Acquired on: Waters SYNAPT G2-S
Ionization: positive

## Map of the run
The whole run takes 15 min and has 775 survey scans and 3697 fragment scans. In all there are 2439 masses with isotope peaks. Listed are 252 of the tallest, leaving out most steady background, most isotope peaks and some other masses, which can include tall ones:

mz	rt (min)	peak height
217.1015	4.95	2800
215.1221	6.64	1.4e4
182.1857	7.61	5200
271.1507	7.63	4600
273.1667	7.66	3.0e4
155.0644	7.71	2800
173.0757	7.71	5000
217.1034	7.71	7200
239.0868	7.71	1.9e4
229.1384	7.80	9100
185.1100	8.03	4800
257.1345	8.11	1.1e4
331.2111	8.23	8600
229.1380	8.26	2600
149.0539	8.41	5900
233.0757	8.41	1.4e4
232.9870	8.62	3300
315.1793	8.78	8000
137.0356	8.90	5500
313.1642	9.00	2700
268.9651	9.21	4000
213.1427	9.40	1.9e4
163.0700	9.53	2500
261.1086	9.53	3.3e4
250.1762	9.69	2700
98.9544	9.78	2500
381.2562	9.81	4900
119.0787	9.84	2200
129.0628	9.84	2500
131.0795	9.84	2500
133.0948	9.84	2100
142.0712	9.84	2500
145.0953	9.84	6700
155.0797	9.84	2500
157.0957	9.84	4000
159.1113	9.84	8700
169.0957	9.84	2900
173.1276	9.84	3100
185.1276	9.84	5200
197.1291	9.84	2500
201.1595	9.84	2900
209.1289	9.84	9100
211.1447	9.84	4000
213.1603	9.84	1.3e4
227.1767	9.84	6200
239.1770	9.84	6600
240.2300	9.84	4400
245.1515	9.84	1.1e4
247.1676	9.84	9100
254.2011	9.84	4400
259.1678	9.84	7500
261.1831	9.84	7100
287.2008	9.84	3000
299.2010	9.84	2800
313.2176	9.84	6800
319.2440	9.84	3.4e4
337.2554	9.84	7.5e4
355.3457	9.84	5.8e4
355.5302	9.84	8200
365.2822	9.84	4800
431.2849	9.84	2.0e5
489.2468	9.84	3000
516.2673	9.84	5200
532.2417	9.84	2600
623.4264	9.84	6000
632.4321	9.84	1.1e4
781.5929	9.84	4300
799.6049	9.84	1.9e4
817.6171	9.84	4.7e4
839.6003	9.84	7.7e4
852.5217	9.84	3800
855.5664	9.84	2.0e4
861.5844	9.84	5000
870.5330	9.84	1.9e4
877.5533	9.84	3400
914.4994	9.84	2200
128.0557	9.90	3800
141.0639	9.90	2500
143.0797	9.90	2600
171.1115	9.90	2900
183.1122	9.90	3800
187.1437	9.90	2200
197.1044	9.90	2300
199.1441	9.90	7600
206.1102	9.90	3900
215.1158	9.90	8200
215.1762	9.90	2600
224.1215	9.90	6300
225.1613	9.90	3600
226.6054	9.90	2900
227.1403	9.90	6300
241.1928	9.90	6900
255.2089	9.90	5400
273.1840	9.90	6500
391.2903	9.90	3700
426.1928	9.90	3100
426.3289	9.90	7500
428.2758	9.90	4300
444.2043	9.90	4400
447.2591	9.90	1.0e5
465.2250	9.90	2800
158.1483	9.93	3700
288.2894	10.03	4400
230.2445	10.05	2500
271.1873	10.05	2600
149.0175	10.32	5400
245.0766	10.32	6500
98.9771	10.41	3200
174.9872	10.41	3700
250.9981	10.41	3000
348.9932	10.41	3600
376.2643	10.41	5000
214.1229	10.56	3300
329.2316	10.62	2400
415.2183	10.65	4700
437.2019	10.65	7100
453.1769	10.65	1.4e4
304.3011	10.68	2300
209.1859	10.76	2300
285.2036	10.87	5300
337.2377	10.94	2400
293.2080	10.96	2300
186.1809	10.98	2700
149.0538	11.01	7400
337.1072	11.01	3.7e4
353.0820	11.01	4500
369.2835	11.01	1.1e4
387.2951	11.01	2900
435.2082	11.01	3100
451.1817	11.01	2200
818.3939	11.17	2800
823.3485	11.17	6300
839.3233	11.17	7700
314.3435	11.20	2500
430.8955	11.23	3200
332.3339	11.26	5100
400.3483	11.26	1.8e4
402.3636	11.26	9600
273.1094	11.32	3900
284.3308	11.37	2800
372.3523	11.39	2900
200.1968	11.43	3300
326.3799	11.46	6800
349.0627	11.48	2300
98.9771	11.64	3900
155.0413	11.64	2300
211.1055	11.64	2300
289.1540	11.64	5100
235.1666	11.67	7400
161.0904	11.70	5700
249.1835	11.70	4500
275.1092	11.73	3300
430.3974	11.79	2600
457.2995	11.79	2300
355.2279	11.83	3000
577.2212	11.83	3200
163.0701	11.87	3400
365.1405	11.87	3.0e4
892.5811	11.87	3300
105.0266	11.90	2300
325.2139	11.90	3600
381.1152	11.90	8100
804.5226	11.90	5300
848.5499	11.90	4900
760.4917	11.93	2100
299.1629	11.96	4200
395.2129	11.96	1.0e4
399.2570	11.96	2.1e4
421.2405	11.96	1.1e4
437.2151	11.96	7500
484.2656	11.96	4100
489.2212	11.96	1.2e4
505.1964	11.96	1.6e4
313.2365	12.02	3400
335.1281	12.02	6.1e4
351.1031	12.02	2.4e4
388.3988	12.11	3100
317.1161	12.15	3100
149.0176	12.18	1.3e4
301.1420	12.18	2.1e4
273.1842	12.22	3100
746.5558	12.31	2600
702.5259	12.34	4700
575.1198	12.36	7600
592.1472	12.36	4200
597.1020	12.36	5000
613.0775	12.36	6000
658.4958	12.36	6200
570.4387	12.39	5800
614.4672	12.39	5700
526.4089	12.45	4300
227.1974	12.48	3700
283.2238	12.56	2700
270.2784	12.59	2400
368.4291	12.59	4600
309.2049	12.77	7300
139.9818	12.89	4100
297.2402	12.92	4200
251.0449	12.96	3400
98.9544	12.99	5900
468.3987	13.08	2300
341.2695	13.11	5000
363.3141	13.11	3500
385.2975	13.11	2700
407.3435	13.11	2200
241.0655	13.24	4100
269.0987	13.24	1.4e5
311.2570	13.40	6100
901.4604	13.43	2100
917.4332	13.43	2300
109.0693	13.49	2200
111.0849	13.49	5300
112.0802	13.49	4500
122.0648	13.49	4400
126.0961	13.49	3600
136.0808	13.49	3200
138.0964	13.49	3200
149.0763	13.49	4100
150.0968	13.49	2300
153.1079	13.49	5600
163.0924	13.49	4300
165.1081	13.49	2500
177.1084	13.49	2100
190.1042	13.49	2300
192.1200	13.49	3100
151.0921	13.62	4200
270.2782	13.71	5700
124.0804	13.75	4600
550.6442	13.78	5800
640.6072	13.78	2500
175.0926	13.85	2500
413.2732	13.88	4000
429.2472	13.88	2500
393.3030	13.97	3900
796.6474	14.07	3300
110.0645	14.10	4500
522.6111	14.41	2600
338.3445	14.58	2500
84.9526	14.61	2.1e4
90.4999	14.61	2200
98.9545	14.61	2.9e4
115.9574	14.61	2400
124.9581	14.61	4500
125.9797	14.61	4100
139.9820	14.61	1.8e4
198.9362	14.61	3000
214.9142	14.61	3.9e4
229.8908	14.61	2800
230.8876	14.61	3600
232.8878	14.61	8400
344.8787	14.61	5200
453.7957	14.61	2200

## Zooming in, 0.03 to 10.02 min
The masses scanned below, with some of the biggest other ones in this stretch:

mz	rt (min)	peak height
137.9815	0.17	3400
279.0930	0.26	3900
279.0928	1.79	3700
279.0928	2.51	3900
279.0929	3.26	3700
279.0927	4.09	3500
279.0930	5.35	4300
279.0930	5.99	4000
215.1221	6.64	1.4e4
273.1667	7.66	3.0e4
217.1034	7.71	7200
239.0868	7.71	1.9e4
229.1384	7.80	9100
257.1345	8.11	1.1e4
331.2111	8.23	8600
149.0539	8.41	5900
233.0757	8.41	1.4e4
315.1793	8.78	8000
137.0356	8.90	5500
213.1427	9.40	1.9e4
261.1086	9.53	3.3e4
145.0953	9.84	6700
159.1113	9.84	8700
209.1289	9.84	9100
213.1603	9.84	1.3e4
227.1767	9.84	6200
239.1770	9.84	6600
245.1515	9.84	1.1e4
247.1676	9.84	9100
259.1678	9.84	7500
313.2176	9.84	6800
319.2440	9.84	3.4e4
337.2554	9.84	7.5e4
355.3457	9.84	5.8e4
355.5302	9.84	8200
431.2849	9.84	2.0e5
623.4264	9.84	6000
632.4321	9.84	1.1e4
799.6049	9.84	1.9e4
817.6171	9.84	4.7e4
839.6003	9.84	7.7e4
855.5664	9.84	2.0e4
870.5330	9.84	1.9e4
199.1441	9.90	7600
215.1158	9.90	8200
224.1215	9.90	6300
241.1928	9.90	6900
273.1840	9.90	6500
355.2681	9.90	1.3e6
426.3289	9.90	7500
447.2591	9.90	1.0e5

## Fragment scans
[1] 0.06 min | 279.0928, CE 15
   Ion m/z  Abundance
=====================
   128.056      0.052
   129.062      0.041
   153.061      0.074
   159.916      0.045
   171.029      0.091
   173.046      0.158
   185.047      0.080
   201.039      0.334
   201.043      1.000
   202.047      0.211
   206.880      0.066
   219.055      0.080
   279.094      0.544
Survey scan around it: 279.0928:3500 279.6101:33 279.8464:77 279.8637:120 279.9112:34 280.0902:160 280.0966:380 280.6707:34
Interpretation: [M+H]+ of C18H15OP; a weak lead is Triphenylphosphine oxide, O=P(c1ccccc1)(c1ccccc1)c1ccccc1 or something close to it. Estimated probability 0.64. Class: Benzene and substituted derivatives.
Assigned peaks: 201.043 C12H10OP+ (loss of C6H6); 279.094 C18H16OP+ precursor
Candidates for C18H15OP [M+H]+, with the chance of each: 0.29 Triphenylphosphine oxide, O=P(c1ccccc1)(c1ccccc1)c1ccccc1; 0.05 2-diphenylphosphanylcyclohexa-2,4-dien-1-one, O=C1CC=CC=C1P(c1ccccc1)c1ccccc1; 0.03 4-diphenylphosphanylphenol, Oc1ccc(P(c2ccccc2)c2ccccc2)cc1; 0.63 none of these

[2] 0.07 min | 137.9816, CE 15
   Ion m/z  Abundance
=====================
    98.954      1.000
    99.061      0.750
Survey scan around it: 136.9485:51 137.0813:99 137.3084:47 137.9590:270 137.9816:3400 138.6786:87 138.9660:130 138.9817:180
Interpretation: Reads as inorganic or metal-containing ion. This scan alone may not settle the call. Estimated probability 0.78.

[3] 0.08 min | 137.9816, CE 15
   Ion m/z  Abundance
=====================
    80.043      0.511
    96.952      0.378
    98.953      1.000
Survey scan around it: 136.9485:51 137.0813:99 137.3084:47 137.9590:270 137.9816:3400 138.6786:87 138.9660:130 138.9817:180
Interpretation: Reads as inorganic or metal-containing ion. This scan alone may not settle the call. Estimated probability 0.78.

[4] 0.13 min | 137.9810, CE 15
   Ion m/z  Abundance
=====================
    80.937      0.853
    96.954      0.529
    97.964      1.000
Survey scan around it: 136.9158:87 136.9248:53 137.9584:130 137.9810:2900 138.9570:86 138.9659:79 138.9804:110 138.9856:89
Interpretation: Reads as inorganic or metal-containing ion. Estimated probability 0.80.

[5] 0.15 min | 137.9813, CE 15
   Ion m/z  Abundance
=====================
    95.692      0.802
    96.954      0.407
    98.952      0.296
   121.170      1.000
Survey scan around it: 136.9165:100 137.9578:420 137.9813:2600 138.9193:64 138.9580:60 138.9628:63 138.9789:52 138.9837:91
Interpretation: Reads as inorganic or metal-containing ion. This scan alone may not settle the call. Estimated probability 0.78.

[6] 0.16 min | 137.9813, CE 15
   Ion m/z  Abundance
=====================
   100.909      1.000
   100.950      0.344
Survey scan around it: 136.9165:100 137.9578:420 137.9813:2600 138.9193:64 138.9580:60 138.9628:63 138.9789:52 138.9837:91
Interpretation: Reads as inorganic or metal-containing ion. This scan alone may not settle the call. Estimated probability 0.78.

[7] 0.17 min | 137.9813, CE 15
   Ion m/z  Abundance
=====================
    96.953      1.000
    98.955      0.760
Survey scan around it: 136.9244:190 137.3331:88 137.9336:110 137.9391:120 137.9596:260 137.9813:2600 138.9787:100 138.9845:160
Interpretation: Reads as inorganic or metal-containing ion. This scan alone may not settle the call. Estimated probability 0.78.

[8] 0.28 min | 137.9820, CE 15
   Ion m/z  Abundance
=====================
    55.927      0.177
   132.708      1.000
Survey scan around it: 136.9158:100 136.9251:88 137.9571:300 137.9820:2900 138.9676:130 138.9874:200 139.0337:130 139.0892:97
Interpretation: Reads as inorganic or metal-containing ion. This scan alone may not settle the call. Estimated probability 0.78.

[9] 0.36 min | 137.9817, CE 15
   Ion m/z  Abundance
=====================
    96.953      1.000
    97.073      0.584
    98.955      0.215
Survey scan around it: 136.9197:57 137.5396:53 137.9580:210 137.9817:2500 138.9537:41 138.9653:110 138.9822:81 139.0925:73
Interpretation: Reads as inorganic or metal-containing ion. Estimated probability 0.80.

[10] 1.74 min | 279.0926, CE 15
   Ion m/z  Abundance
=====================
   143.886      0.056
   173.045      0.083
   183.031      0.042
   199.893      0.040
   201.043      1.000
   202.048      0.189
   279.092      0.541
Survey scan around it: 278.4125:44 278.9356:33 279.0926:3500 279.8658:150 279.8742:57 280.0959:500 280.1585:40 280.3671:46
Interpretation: Ion formula C18H16OP+; adduct and structure open. This scan alone may not settle the call. Some main peaks are unassigned, so the spectrum may be mixed.

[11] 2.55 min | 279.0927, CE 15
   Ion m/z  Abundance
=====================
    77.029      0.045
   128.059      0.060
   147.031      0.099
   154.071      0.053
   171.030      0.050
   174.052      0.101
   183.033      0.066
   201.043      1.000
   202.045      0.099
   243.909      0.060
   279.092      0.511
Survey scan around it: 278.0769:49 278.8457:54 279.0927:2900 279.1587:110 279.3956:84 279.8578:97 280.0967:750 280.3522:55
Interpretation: C18H16OP+; most likely C18H15OP as [M+H]+. No structure assigned. Some main peaks are unassigned, so the spectrum may be mixed.

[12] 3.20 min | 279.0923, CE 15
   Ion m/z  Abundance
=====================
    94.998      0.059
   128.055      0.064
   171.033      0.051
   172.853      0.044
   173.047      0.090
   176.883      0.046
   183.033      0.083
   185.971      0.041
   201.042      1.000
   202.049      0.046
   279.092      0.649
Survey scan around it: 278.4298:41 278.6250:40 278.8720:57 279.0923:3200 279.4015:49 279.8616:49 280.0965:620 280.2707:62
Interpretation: [M+H]+ of C18H15OP, probably Triphenylphosphine oxide, O=P(c1ccccc1)(c1ccccc1)c1ccccc1. Some main peaks are unassigned, so the spectrum may be mixed.

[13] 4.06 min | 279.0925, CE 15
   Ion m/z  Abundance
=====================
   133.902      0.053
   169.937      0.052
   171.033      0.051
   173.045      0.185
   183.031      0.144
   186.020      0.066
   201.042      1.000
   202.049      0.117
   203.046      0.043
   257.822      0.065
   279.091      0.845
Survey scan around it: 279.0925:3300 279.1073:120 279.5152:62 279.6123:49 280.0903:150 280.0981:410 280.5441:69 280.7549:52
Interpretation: [M+H]+ of C18H15OP, probably Triphenylphosphine oxide, O=P(c1ccccc1)(c1ccccc1)c1ccccc1. Some main peaks are unassigned, so the spectrum may be mixed.

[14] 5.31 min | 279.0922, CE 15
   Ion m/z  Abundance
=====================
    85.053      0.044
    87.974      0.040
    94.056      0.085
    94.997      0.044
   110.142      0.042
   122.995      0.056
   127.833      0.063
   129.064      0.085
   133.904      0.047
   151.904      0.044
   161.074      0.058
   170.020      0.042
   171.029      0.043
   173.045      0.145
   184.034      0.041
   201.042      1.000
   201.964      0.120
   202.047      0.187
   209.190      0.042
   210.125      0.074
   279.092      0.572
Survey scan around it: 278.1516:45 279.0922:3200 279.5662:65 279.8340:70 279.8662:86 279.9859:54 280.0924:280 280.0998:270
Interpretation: Tentatively Triphenylphosphine oxide, O=P(c1ccccc1)(c1ccccc1)c1ccccc1 (C18H15OP, [M+H]+). Some main peaks are unassigned, so the spectrum may be mixed.

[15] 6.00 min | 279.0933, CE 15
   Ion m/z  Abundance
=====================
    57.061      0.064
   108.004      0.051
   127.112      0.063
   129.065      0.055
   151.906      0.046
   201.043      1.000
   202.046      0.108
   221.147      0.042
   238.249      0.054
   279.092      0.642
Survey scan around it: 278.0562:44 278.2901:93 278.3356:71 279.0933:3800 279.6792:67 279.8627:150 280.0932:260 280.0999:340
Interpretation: Ion formula C18H16OP+; adduct and structure open. Some main peaks are unassigned, so the spectrum may be mixed.

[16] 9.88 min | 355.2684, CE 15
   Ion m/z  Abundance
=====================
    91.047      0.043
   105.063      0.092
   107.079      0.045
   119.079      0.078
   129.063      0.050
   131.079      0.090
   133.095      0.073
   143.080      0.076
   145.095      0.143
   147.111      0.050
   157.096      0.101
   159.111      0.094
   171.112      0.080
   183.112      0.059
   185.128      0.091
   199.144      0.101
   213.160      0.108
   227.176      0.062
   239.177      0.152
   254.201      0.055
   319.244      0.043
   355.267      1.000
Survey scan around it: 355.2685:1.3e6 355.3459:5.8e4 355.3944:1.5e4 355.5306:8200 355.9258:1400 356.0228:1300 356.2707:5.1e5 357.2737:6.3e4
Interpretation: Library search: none. Formula candidates: C18H35N4O3+ 0.19. Losses from the precursor: 2 H2O to 319.244.

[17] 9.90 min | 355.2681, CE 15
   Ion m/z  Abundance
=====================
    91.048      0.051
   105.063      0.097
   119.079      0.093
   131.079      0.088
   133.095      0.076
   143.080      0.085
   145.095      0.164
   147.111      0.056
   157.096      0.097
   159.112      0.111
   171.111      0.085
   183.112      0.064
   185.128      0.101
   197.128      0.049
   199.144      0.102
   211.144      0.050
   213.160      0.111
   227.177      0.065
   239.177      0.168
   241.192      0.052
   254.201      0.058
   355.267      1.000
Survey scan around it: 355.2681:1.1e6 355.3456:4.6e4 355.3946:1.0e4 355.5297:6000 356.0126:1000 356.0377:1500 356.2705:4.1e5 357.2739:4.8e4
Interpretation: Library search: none. Formula candidates: C18H35N4O3+ 0.71. If right, neutral C18H34N4O3, [M+H]+. If C18H35N4O3+: assigned ions: 241.192 C13H25N2O2+, 239.177 C13H23N2O2+, 213.160 C11H21N2O2+, 211.144 C11H19N2O2+, 199.144 C10H19N2O2+, 197.128 C10H17N2O2+, 185.128 C9H17N2O2+, 183.112 C9H15N2O2+, 171.111 C8H15N2O2+, 159.112 C7H15N2O2+, 157.096 C7H13N2O2+, 147.111 C6H15N2O2+, 145.095 C6H13N2O2+, 143.080 C6H11N2O2+, 133.095 C5H13N2O2+.

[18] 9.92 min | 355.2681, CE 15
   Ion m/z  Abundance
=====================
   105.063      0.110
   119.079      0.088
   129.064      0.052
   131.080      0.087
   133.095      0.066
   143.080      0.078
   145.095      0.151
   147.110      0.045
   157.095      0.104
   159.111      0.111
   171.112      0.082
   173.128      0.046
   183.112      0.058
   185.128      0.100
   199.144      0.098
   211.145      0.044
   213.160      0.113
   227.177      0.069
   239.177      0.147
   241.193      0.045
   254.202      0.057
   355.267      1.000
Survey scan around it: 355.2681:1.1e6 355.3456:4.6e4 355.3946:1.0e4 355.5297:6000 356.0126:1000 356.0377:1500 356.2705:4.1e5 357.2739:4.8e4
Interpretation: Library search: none. Formula candidates: C18H35N4O3+ 0.71. If right, neutral C18H34N4O3, [M+H]+. If C18H35N4O3+: peaks explained: 239.177 C13H23N2O2+, 213.160 C11H21N2O2+, 211.145 C11H19N2O2+, 199.144 C10H19N2O2+, 185.128 C9H17N2O2+, 183.112 C9H15N2O2+, 173.128 C8H17N2O2+, 171.112 C8H15N2O2+, 159.111 C7H15N2O2+, 157.095 C7H13N2O2+, 147.110 C6H15N2O2+, 145.095 C6H13N2O2+, 143.080 C6H11N2O2+, 133.095 C5H13N2O2+, 131.080 C5H11N2O2+, 129.064 C5H9N2O2+.

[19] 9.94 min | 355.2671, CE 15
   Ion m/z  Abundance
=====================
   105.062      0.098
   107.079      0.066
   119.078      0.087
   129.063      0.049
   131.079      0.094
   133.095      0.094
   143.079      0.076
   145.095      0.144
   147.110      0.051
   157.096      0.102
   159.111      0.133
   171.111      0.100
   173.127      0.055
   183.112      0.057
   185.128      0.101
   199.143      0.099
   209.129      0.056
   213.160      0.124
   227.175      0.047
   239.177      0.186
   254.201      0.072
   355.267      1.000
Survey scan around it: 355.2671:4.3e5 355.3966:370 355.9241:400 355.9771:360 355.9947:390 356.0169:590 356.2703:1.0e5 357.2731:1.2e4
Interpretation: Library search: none. No confident formula.

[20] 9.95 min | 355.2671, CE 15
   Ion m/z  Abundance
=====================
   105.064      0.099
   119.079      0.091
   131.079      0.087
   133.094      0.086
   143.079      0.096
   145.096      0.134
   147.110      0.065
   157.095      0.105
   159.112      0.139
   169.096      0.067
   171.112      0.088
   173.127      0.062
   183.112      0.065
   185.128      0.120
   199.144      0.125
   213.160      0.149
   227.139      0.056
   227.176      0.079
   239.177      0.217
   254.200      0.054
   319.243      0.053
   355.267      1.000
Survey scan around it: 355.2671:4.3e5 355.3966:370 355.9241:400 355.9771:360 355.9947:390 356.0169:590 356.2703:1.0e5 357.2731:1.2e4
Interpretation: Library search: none. Formula candidates: C18H35N4O3+ 0.52. If right, neutral C18H34N4O3, [M+H]+. If C18H35N4O3+: assigned product ions: 239.177 C13H23N2O2+, 227.139 C11H19N2O3+, 213.160 C11H21N2O2+, 199.144 C10H19N2O2+, 185.128 C9H17N2O2+, 183.112 C9H15N2O2+, 173.127 C8H17N2O2+, 171.112 C8H15N2O2+, 169.096 C8H13N2O2+, 159.112 C7H15N2O2+, 157.095 C7H13N2O2+, 145.096 C6H13N2O2+, 143.079 C6H11N2O2+, 131.079 C5H11N2O2+, 105.064 C3H9N2O2+. Losses from the precursor: 2 H2O to 319.243.

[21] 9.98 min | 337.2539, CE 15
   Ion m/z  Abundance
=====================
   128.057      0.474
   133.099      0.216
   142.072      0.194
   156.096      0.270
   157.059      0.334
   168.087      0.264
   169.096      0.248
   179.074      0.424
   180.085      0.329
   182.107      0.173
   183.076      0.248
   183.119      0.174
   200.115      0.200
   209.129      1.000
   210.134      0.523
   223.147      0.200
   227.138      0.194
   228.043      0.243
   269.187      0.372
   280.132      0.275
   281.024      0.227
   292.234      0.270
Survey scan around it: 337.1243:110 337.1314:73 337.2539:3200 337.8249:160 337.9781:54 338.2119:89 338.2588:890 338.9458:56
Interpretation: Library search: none. No confident formula. Losses from the precursor: CH3NO to 292.234.

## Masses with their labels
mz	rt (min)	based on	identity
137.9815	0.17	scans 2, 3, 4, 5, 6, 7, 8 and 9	probably an inorganic or metal-containing ion
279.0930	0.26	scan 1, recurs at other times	tentatively Triphenylphosphine oxide or an isomer, C18H15OP [M+H]+, usually a lab contaminant (perhaps background, or a peak's tail)
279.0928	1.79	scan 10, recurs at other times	probably C18H16OP+ (the spectrum may be mixed) (perhaps background, or a peak's tail)
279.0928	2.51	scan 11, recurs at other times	probably C18H15OP [M+H]+ (the spectrum may be mixed) (perhaps background, or a peak's tail)
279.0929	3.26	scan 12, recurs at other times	likely Triphenylphosphine oxide, C18H15OP [M+H]+ (the spectrum may be mixed), usually a lab contaminant (perhaps background, or a peak's tail)
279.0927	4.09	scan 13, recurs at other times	likely Triphenylphosphine oxide, C18H15OP [M+H]+ (the spectrum may be mixed), usually a lab contaminant (perhaps background, or a peak's tail)
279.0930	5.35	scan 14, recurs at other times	tentatively Triphenylphosphine oxide, C18H15OP [M+H]+ (the spectrum may be mixed), usually a lab contaminant (perhaps background, or a peak's tail)
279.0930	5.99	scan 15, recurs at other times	probably C18H16OP+ (the spectrum may be mixed) (perhaps background, or a peak's tail)
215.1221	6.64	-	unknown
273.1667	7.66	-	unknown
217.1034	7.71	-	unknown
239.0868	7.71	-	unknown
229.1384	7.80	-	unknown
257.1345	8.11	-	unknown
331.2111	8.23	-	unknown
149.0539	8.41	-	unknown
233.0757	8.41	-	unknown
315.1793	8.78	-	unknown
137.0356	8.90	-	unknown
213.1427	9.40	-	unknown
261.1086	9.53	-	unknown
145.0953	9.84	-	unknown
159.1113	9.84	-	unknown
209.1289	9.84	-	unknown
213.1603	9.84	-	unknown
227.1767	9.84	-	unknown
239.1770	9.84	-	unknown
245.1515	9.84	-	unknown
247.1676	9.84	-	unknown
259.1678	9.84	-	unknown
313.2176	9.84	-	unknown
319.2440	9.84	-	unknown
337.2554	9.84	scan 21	unknown
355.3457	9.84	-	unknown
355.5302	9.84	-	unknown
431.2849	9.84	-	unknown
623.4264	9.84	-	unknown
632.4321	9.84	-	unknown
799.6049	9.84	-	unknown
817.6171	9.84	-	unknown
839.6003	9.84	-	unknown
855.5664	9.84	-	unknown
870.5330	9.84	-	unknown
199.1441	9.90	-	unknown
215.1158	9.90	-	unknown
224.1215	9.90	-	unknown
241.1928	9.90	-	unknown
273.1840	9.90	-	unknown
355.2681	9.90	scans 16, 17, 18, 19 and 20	unknown
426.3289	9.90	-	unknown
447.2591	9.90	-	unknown